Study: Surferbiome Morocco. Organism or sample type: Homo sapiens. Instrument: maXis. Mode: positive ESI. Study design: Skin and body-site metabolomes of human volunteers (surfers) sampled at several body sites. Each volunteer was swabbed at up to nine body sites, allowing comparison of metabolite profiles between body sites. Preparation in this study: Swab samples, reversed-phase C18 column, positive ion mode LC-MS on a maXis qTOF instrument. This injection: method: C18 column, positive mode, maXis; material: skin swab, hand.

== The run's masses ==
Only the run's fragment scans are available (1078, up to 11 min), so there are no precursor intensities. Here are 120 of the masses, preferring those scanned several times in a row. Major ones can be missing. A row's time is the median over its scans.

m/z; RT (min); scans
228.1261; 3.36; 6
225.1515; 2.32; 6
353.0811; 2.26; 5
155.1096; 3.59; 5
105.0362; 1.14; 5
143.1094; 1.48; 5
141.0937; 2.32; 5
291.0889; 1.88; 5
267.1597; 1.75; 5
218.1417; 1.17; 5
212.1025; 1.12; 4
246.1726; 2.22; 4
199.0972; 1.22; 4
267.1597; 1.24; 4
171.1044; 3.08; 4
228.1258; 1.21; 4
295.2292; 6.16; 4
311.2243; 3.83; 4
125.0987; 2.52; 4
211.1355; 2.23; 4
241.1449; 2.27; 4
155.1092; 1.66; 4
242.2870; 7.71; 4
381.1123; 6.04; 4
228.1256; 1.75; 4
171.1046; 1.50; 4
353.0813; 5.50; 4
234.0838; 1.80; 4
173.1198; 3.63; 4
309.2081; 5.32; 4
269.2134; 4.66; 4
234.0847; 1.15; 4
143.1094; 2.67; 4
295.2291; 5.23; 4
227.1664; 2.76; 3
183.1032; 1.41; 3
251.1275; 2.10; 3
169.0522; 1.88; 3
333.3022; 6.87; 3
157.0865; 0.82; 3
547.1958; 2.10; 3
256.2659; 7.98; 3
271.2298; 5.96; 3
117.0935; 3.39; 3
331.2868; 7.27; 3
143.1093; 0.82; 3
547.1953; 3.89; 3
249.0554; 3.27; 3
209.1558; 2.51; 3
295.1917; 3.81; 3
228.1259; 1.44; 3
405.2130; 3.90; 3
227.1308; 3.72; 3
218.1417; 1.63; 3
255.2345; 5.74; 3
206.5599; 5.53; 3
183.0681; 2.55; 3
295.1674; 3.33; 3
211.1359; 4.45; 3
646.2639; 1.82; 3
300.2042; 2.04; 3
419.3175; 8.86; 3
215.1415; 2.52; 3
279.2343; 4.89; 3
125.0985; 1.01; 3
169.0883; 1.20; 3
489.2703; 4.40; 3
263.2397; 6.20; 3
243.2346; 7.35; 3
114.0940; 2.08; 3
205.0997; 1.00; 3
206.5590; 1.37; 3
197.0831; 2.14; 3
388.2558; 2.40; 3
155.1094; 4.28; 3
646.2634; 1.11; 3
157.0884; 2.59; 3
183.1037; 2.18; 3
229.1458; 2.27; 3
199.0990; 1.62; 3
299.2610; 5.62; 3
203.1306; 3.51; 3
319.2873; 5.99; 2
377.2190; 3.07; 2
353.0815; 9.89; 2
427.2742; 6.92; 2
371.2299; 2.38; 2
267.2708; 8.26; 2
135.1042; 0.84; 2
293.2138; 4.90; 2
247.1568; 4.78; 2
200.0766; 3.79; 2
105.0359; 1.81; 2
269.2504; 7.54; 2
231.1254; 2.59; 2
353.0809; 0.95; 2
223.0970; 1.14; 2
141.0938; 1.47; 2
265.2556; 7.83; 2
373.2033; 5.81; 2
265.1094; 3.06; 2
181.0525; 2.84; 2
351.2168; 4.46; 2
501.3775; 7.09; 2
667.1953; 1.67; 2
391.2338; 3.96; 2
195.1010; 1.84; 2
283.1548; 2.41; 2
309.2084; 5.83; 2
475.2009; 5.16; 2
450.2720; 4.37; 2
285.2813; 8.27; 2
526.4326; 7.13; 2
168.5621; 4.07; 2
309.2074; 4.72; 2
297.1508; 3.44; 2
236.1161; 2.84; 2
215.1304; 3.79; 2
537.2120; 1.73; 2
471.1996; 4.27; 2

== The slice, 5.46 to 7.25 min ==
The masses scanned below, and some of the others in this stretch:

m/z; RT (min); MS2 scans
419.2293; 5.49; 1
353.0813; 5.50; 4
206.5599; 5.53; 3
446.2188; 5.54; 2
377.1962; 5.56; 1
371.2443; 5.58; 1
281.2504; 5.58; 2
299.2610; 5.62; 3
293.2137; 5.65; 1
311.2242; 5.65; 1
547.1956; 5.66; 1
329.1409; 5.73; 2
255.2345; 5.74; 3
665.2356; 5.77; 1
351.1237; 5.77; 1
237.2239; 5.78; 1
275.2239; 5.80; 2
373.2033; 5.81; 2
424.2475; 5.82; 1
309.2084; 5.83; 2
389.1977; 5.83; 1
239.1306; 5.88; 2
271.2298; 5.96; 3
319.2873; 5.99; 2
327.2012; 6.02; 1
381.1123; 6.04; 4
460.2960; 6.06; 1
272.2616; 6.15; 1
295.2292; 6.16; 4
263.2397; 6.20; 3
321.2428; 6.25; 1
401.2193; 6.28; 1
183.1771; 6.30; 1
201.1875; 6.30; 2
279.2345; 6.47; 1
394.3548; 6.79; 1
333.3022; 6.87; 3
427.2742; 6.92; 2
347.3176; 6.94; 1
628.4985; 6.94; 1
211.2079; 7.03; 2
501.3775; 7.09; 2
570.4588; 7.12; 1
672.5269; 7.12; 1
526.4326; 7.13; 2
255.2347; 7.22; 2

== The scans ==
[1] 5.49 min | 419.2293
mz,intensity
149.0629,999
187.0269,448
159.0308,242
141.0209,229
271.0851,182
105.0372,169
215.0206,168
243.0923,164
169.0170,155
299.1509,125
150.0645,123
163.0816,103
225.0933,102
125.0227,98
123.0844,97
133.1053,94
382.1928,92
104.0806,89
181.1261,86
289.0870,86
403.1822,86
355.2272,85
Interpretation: The ion is C20H35O9+. A better scan would help confirm this. Much of the strong signal is not assigned to this ion.

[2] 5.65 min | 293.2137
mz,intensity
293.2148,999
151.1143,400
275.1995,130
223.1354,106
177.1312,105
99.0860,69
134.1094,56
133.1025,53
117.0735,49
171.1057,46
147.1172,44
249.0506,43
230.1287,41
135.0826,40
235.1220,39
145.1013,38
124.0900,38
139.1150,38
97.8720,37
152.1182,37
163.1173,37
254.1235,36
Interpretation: The ion is C18H29O3+.
Ranked candidates for C18H28O3 [M+H]+:
  Mueggelone, CCC=CCC1OC1C=CC1CCCCCCCC(=O)O1 (18%)
  12,13(S)-EOTrE, CCC=CCC1OC1=CC=CCCCCCCCC(=O)O (10%)
  something else (72%)
Annotated peaks:
  293.2148 = C18H29O3+ precursor
  223.1354 = C13H19O3+ (C5H10 lost)
  151.1143 = C10H15O+ (C8H14O2 lost)
  147.1172 = C11H15+ (C7H14O3 lost)
  145.1013 = C11H13+ (C7H16O3 lost)
  135.0826 = C9H11O+ (C9H18O2 lost)
  133.1025 = C10H13+ (C8H16O3 lost)

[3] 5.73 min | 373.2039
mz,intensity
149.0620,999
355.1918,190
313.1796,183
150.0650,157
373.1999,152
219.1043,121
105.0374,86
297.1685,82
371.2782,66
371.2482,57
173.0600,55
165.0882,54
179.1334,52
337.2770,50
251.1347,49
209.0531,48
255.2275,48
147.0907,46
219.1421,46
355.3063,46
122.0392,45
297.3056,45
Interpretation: Best ion formula, uncertain: C22H29O5+.
Ranked candidates for C22H28O5 [M+H]+:
  CC(=O)OCC12COC(c3ccc(OC(C)=O)cc3)C(C(C)=CC1C)C2C (13%)
  something else (87%)
Annotated peaks:
  373.1999 = C22H29O5+ precursor
  355.1918 = C22H27O4+ (H2O lost)
  313.1796 = C20H25O3+ (C2H4O2 lost)
  219.1421 = C14H19O2+ (C8H10O3 lost)
  219.1043 = C13H15O3+ (C9H14O2 lost)
  173.0600 = C11H9O2+
  149.0620 = C9H9O2+

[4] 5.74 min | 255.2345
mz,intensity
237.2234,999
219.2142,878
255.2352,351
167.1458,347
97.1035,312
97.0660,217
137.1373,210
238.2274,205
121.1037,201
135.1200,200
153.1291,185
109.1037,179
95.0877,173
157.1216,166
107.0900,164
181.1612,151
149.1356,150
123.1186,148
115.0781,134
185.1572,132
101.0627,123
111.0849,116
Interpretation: The ion is C16H31O2+.
Annotated peaks:
  255.2352 = C16H31O2+ precursor
  237.2234 = C16H29O+ (H2O lost)
  219.2142 = C16H27+ (2 H2O lost)
  185.1572 = C11H21O2+ (C5H10 lost)
  181.1612 = C12H21O+ (C4H10O lost)
  167.1458 = C11H19O+ (C5H12O lost)
  153.1291 = C10H17O+ (C6H14O lost)
  123.1186 = C9H15+ (C7H16O2 lost)
  121.1037 = C9H13+
  109.1037 = C8H13+ (C8H18O2 lost)
  97.1035 = C7H13+ (C9H18O2 lost)
  97.0660 = C6H9O+ (C10H22O lost)
  95.0877 = C7H11+ (C9H20O2 lost)

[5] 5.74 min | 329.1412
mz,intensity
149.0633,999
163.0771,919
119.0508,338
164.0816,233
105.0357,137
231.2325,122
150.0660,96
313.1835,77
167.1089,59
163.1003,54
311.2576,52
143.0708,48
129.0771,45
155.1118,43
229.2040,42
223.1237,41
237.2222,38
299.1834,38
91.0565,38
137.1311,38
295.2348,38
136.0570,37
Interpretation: Likely formula C19H20O5 ([M+H]+, ion C19H21O5+). A better scan would help confirm this.
Annotated peaks:
  167.1089 = C10H15O2+ (C9H6O3 lost)
  163.0771 = C10H11O2+ (C9H10O3 lost)
  143.0708 = C7H11O3+ (C12H10O2 lost)
  119.0508 = C8H7O+
  105.0357 = C7H5O+

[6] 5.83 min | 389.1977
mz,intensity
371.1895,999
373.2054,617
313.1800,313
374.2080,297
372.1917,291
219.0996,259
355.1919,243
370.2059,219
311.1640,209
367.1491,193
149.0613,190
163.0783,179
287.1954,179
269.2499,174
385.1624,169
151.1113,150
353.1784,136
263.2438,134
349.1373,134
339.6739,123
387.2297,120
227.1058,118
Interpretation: Best ion formula, uncertain: C22H29O6+. Much of the strong signal is not assigned to this ion.

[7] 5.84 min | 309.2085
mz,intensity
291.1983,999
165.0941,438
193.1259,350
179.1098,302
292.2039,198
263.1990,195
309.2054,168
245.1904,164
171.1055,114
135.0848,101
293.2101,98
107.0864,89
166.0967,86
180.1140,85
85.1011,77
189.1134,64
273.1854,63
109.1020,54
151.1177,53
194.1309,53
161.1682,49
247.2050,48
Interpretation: Tentatively the lipid FA 18:4;O2 (C18H28O4, [M+H]+).
Annotated peaks:
  309.2054 = C18H29O4+ precursor
  291.1983 = C18H27O3+ (H2O lost)
  273.1854 = C18H25O2+ (2 H2O lost)
  245.1904 = C17H25O+ (CH2O2 + H2O lost)
  193.1259 = C12H17O2+ (C6H12O2 lost)
  189.1134 = C9H17O4+ (C9H12 lost)
  179.1098 = C11H15O2+ (C7H14O2 lost)
  165.0941 = C10H13O2+ (C8H16O2 lost)
  109.1020 = C8H13+
  107.0864 = C8H11+
  85.1011 = C6H13+

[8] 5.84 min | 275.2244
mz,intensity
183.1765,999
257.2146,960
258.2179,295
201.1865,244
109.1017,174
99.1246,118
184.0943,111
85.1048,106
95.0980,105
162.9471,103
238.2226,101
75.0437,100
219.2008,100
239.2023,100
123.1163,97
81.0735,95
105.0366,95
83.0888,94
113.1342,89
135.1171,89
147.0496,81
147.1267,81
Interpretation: Tentatively the lipid MG 12:0 (C15H30O4, [M+H]+).
Annotated peaks:
  257.2146 = C15H29O3+ (H2O lost)
  239.2023 = C15H27O2+ (2 H2O lost)
  201.1865 = C12H25O2+ (C3H6O2 lost)
  183.1765 = C12H23O+ (C3H8O3 lost)
  135.1171 = C10H15+
  123.1163 = C9H15+
  113.1342 = C8H17+ (C7H14O4 lost)
  109.1017 = C8H13+
  75.0437 = C3H7O2+

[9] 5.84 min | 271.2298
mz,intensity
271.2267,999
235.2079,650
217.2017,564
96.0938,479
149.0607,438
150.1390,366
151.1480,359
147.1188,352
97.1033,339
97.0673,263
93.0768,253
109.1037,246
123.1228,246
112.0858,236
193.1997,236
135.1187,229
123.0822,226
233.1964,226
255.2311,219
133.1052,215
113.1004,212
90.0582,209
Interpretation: Best ion formula, uncertain: C16H31O3+.

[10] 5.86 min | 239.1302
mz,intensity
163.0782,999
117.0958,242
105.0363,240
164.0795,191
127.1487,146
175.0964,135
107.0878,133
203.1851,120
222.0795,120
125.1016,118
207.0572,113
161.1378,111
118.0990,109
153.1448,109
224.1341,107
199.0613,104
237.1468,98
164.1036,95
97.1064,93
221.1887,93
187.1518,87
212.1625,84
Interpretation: The ion is C13H19O4+. A better scan would help confirm this.

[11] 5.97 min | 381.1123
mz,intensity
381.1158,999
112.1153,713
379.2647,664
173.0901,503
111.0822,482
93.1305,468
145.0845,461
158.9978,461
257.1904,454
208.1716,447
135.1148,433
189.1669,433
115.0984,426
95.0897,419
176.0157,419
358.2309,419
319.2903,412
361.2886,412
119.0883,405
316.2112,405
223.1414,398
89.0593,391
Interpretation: Best ion formula, uncertain: C20H22KO5+. This ion alone may not settle the call. Much of the strong signal is not assigned to this ion.

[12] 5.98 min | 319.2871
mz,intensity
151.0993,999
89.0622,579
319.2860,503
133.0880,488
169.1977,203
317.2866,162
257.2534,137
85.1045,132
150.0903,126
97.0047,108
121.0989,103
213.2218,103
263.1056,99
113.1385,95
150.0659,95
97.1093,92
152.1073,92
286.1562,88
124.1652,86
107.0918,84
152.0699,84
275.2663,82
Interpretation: Tentatively Triethylene Glycol Monododecyl Ether, CCCCCCCCCCCCOCCOCCOCCO or a related isomer (C18H38O4, [M+H]+).
Ranked candidates for C18H38O4 [M+H]+:
  Triethylene Glycol Monododecyl Ether, CCCCCCCCCCCCOCCOCCOCCO (26%)
  something else (74%)
Annotated peaks:
  319.2860 = C18H39O4+ precursor
  213.2218 = C14H29O+ (C4H10O3 lost)
  169.1977 = C12H25+ (C6H14O4 lost)
  151.0993 = C6H15O4+ (C12H24 lost)

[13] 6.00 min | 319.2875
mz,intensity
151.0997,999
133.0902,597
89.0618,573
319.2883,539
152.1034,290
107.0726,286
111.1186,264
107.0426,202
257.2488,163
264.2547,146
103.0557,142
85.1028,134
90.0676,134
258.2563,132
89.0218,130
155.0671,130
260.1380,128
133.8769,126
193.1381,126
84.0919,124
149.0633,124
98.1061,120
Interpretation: Best ion formula, uncertain: C18H39O4+. Much of the strong signal is not assigned to this ion.

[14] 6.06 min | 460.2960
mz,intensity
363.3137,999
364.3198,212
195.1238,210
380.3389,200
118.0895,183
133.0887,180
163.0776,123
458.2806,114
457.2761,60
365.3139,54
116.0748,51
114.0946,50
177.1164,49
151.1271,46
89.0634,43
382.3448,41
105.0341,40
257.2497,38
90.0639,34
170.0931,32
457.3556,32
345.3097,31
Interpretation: Tentatively CCCCCCCCCCCCOCCOCCOCCOCCOS(=O)(=O)O or a related isomer (C20H42O8S, [M+NH4]+).
Annotated peaks:
  363.3137 = C20H43O5+ (H3NO3S lost)
  163.0776 = C10H11O2+
  133.0887 = C6H13O3+
  105.0341 = C7H5O+

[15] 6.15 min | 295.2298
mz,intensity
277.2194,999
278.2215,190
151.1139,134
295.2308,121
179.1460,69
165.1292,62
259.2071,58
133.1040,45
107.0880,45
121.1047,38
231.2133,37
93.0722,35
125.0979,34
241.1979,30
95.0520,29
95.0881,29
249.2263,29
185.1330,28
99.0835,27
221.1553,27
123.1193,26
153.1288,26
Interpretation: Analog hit: FA 18:2;O | [M+H]+ | delta -2.0157 | -H2. 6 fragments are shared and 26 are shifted. That gives C18H30O3 ([M+H]+). The scaffold is a hypothesis.
Annotated peaks:
  295.2308 = C18H31O3+ precursor
  277.2194 = C18H29O2+ (H2O lost)
  259.2071 = C18H27O+ (2 H2O lost)
  241.1979 = C18H25+ (3 H2O lost)
  231.2133 = C17H27+ (CH2O2 + H2O lost)
  221.1553 = C14H21O2+ (C4H10O lost)
  179.1460 = C12H19O+ (C6H12O2 lost)
  165.1292 = C11H17O+ (C7H14O2 lost)
  153.1288 = C10H17O+ (C8H14O2 lost)
  151.1139 = C10H15O+ (C8H16O2 lost)
  133.1040 = C10H13+ (C8H18O3 lost)
  125.0979 = C8H13O+ (C10H18O2 lost)
  123.1193 = C9H15+ (C9H16O3 lost)
  107.0880 = C8H11+ (C10H20O3 lost)
  95.0881 = C7H11+
  93.0722 = C7H9+

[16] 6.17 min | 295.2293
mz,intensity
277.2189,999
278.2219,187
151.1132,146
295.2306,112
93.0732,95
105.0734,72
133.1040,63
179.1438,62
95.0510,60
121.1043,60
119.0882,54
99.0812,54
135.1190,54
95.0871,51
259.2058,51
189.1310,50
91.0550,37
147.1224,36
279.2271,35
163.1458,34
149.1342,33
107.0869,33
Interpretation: Likely formula C18H30O3 ([M+H]+, ion C18H31O3+).
Annotated peaks:
  295.2306 = C18H31O3+ precursor
  277.2189 = C18H29O2+ (H2O lost)
  259.2058 = C18H27O+ (2 H2O lost)
  179.1438 = C12H19O+ (C6H12O2 lost)
  151.1132 = C10H15O+ (C8H16O2 lost)
  135.1190 = C10H15+ (C8H16O3 lost)
  133.1040 = C10H13+ (C8H18O3 lost)
  119.0882 = C9H11+ (C9H20O3 lost)
  99.0812 = C6H11O+ (C12H20O2 lost)
  95.0871 = C7H11+
  95.0510 = C6H7O+

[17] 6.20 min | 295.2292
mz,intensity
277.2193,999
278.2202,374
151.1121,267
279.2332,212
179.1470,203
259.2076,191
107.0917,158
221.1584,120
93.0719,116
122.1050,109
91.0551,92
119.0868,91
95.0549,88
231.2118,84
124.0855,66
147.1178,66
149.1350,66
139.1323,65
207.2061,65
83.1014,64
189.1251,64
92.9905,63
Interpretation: The ion is C18H31O3+.
Annotated peaks:
  277.2193 = C18H29O2+ (H2O lost)
  259.2076 = C18H27O+ (2 H2O lost)
  231.2118 = C17H27+ (CH2O2 + H2O lost)
  151.1121 = C10H15O+ (C8H16O2 lost)
  149.1350 = C11H17+ (C7H14O3 lost)
  147.1178 = C11H15+ (C7H16O3 lost)
  119.0868 = C9H11+ (C9H20O3 lost)
  93.0719 = C7H9+
  91.0551 = C7H7+

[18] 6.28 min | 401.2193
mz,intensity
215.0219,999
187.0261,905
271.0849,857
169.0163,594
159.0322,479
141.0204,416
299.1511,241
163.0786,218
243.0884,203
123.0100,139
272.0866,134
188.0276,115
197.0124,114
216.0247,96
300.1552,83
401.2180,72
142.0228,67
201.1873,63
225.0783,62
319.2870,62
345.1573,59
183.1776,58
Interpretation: Likely formula C20H32O8 ([M+H]+, ion C20H33O8+).
Annotated peaks:
  401.2180 = C20H33O8+ precursor
  345.1573 = C16H25O8+ (C4H8 lost)
  299.1511 = C15H23O6+ (C5H10O2 lost)
  271.0849 = C12H15O7+ (C8H18O lost)
  243.0884 = C11H15O6+ (C9H18O2 lost)
  225.0783 = C11H13O5+ (C9H20O3 lost)
  215.0219 = C8H7O7+ (C12H26O lost)
  201.1873 = C12H25O2+
  187.0261 = C7H7O6+
  183.1776 = C12H23O+
  169.0163 = C7H5O5+
  141.0204 = C6H5O4+

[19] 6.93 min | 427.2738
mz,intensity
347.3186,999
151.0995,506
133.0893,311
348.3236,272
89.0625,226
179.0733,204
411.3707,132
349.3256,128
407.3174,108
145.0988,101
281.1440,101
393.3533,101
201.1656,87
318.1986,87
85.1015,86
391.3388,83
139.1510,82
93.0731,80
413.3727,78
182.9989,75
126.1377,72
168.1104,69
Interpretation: [M+H]+ of C20H42O7S; probably 2-[2-(2-tetradecoxyethoxy)ethoxy]ethyl hydrogen sulfate, CCCCCCCCCCCCCCOCCOCCOCCOS(=O)(=O)O or a near isomer.
Annotated peaks:
  347.3186 = C20H43O4+ (SO3 lost)
  281.1440 = C12H25O5S+ (C8H18O2 lost)
  201.1656 = C15H21+
  182.9989 = C4H7O6S+
  151.0995 = C6H15O4+
  139.1510 = C10H19+
  85.1015 = C6H13+

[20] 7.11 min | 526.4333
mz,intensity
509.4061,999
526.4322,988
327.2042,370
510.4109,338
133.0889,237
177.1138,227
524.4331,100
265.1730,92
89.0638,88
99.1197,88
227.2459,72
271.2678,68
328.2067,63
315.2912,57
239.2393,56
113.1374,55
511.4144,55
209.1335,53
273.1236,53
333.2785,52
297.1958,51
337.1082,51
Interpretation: The ion is C27H60NO8+.
Annotated peaks:
  526.4322 = C27H60NO8+ precursor
  509.4061 = C27H57O8+ (NH3 lost)
  327.2042 = C14H31O8+ (C13H29N lost)
  297.1958 = C13H29O7+
  271.2678 = C17H35O2+
  239.2393 = C16H31O+
  209.1335 = C16H17+

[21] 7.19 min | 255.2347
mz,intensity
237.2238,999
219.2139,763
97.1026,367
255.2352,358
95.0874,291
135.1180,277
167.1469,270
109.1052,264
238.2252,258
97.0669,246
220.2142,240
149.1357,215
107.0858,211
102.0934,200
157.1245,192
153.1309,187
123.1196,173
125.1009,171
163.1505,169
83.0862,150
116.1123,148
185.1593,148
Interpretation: The ion is C16H31O2+.
Annotated peaks:
  255.2352 = C16H31O2+ precursor
  237.2238 = C16H29O+ (H2O lost)
  219.2139 = C16H27+ (2 H2O lost)
  157.1245 = C9H17O2+ (C7H14 lost)
  135.1180 = C10H15+
  123.1196 = C9H15+ (C7H16O2 lost)
  107.0858 = C8H11+
  97.1026 = C7H13+ (C9H18O2 lost)
  97.0669 = C6H9O+ (C10H22O lost)
  95.0874 = C7H11+ (C9H20O2 lost)
  83.0862 = C6H11+ (C10H20O2 lost)

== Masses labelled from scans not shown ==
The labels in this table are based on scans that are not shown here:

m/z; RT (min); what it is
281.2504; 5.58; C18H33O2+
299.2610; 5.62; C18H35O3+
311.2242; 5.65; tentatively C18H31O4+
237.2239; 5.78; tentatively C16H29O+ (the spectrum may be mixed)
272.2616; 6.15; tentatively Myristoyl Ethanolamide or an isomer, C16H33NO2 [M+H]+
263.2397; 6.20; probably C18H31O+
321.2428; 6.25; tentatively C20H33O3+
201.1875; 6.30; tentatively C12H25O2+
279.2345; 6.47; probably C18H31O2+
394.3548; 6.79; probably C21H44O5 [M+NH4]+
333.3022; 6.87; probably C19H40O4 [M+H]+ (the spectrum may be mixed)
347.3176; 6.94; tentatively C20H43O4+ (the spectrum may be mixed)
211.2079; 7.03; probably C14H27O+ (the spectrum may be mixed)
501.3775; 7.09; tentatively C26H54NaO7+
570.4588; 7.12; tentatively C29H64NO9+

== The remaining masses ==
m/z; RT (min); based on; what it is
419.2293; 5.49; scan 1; probably C20H35O9+ (the spectrum may be mixed)
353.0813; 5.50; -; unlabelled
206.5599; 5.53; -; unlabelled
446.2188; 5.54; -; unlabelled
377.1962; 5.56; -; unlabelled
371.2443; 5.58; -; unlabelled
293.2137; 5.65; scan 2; C18H29O3+
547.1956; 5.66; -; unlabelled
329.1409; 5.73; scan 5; probably C19H20O5 [M+H]+
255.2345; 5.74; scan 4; C16H31O2+
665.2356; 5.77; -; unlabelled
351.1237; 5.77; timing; probably [M+Na]+ of the molecule that gives 329.1409 (C19H20O5)
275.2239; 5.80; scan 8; tentatively MG 12:0, C15H30O4 [M+H]+
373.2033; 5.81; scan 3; tentatively C22H29O5+
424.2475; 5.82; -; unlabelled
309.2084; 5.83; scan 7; tentatively FA 18:4;O2, C18H28O4 [M+H]+
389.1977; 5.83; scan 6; tentatively C22H29O6+ (the spectrum may be mixed)
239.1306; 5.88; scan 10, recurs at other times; probably C13H19O4+ (perhaps background, or a peak's tail)
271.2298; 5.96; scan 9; tentatively C16H31O3+
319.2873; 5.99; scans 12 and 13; tentatively Triethylene Glycol Monododecyl Ether or an isomer, C18H38O4 [M+H]+, usually a lab contaminant
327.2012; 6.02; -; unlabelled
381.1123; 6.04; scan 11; tentatively C20H22KO5+ (the spectrum may be mixed)
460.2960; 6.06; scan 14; tentatively CCCCCCCCCCCCOCCOCCOCCOCCOS(=O)(=O)O or an isomer, C20H42O8S [M+NH4]+, usually a lab contaminant
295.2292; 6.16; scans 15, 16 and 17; probably C18H30O3 [M+H]+
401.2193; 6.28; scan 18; probably C20H32O8 [M+H]+
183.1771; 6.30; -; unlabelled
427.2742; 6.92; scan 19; likely 2-[2-(2-tetradecoxyethoxy)ethoxy]ethyl hydrogen sulfate or an isomer, C20H42O7S [M+H]+, usually a lab contaminant
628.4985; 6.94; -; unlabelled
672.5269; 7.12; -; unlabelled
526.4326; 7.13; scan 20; C27H60NO8+
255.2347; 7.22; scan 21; C16H31O2+

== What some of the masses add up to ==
- At 5.73 min, 2 masses probably come from one molecule, C19H20O5: 329.1409 [M+H]+ and 351.1237 [M+Na]+.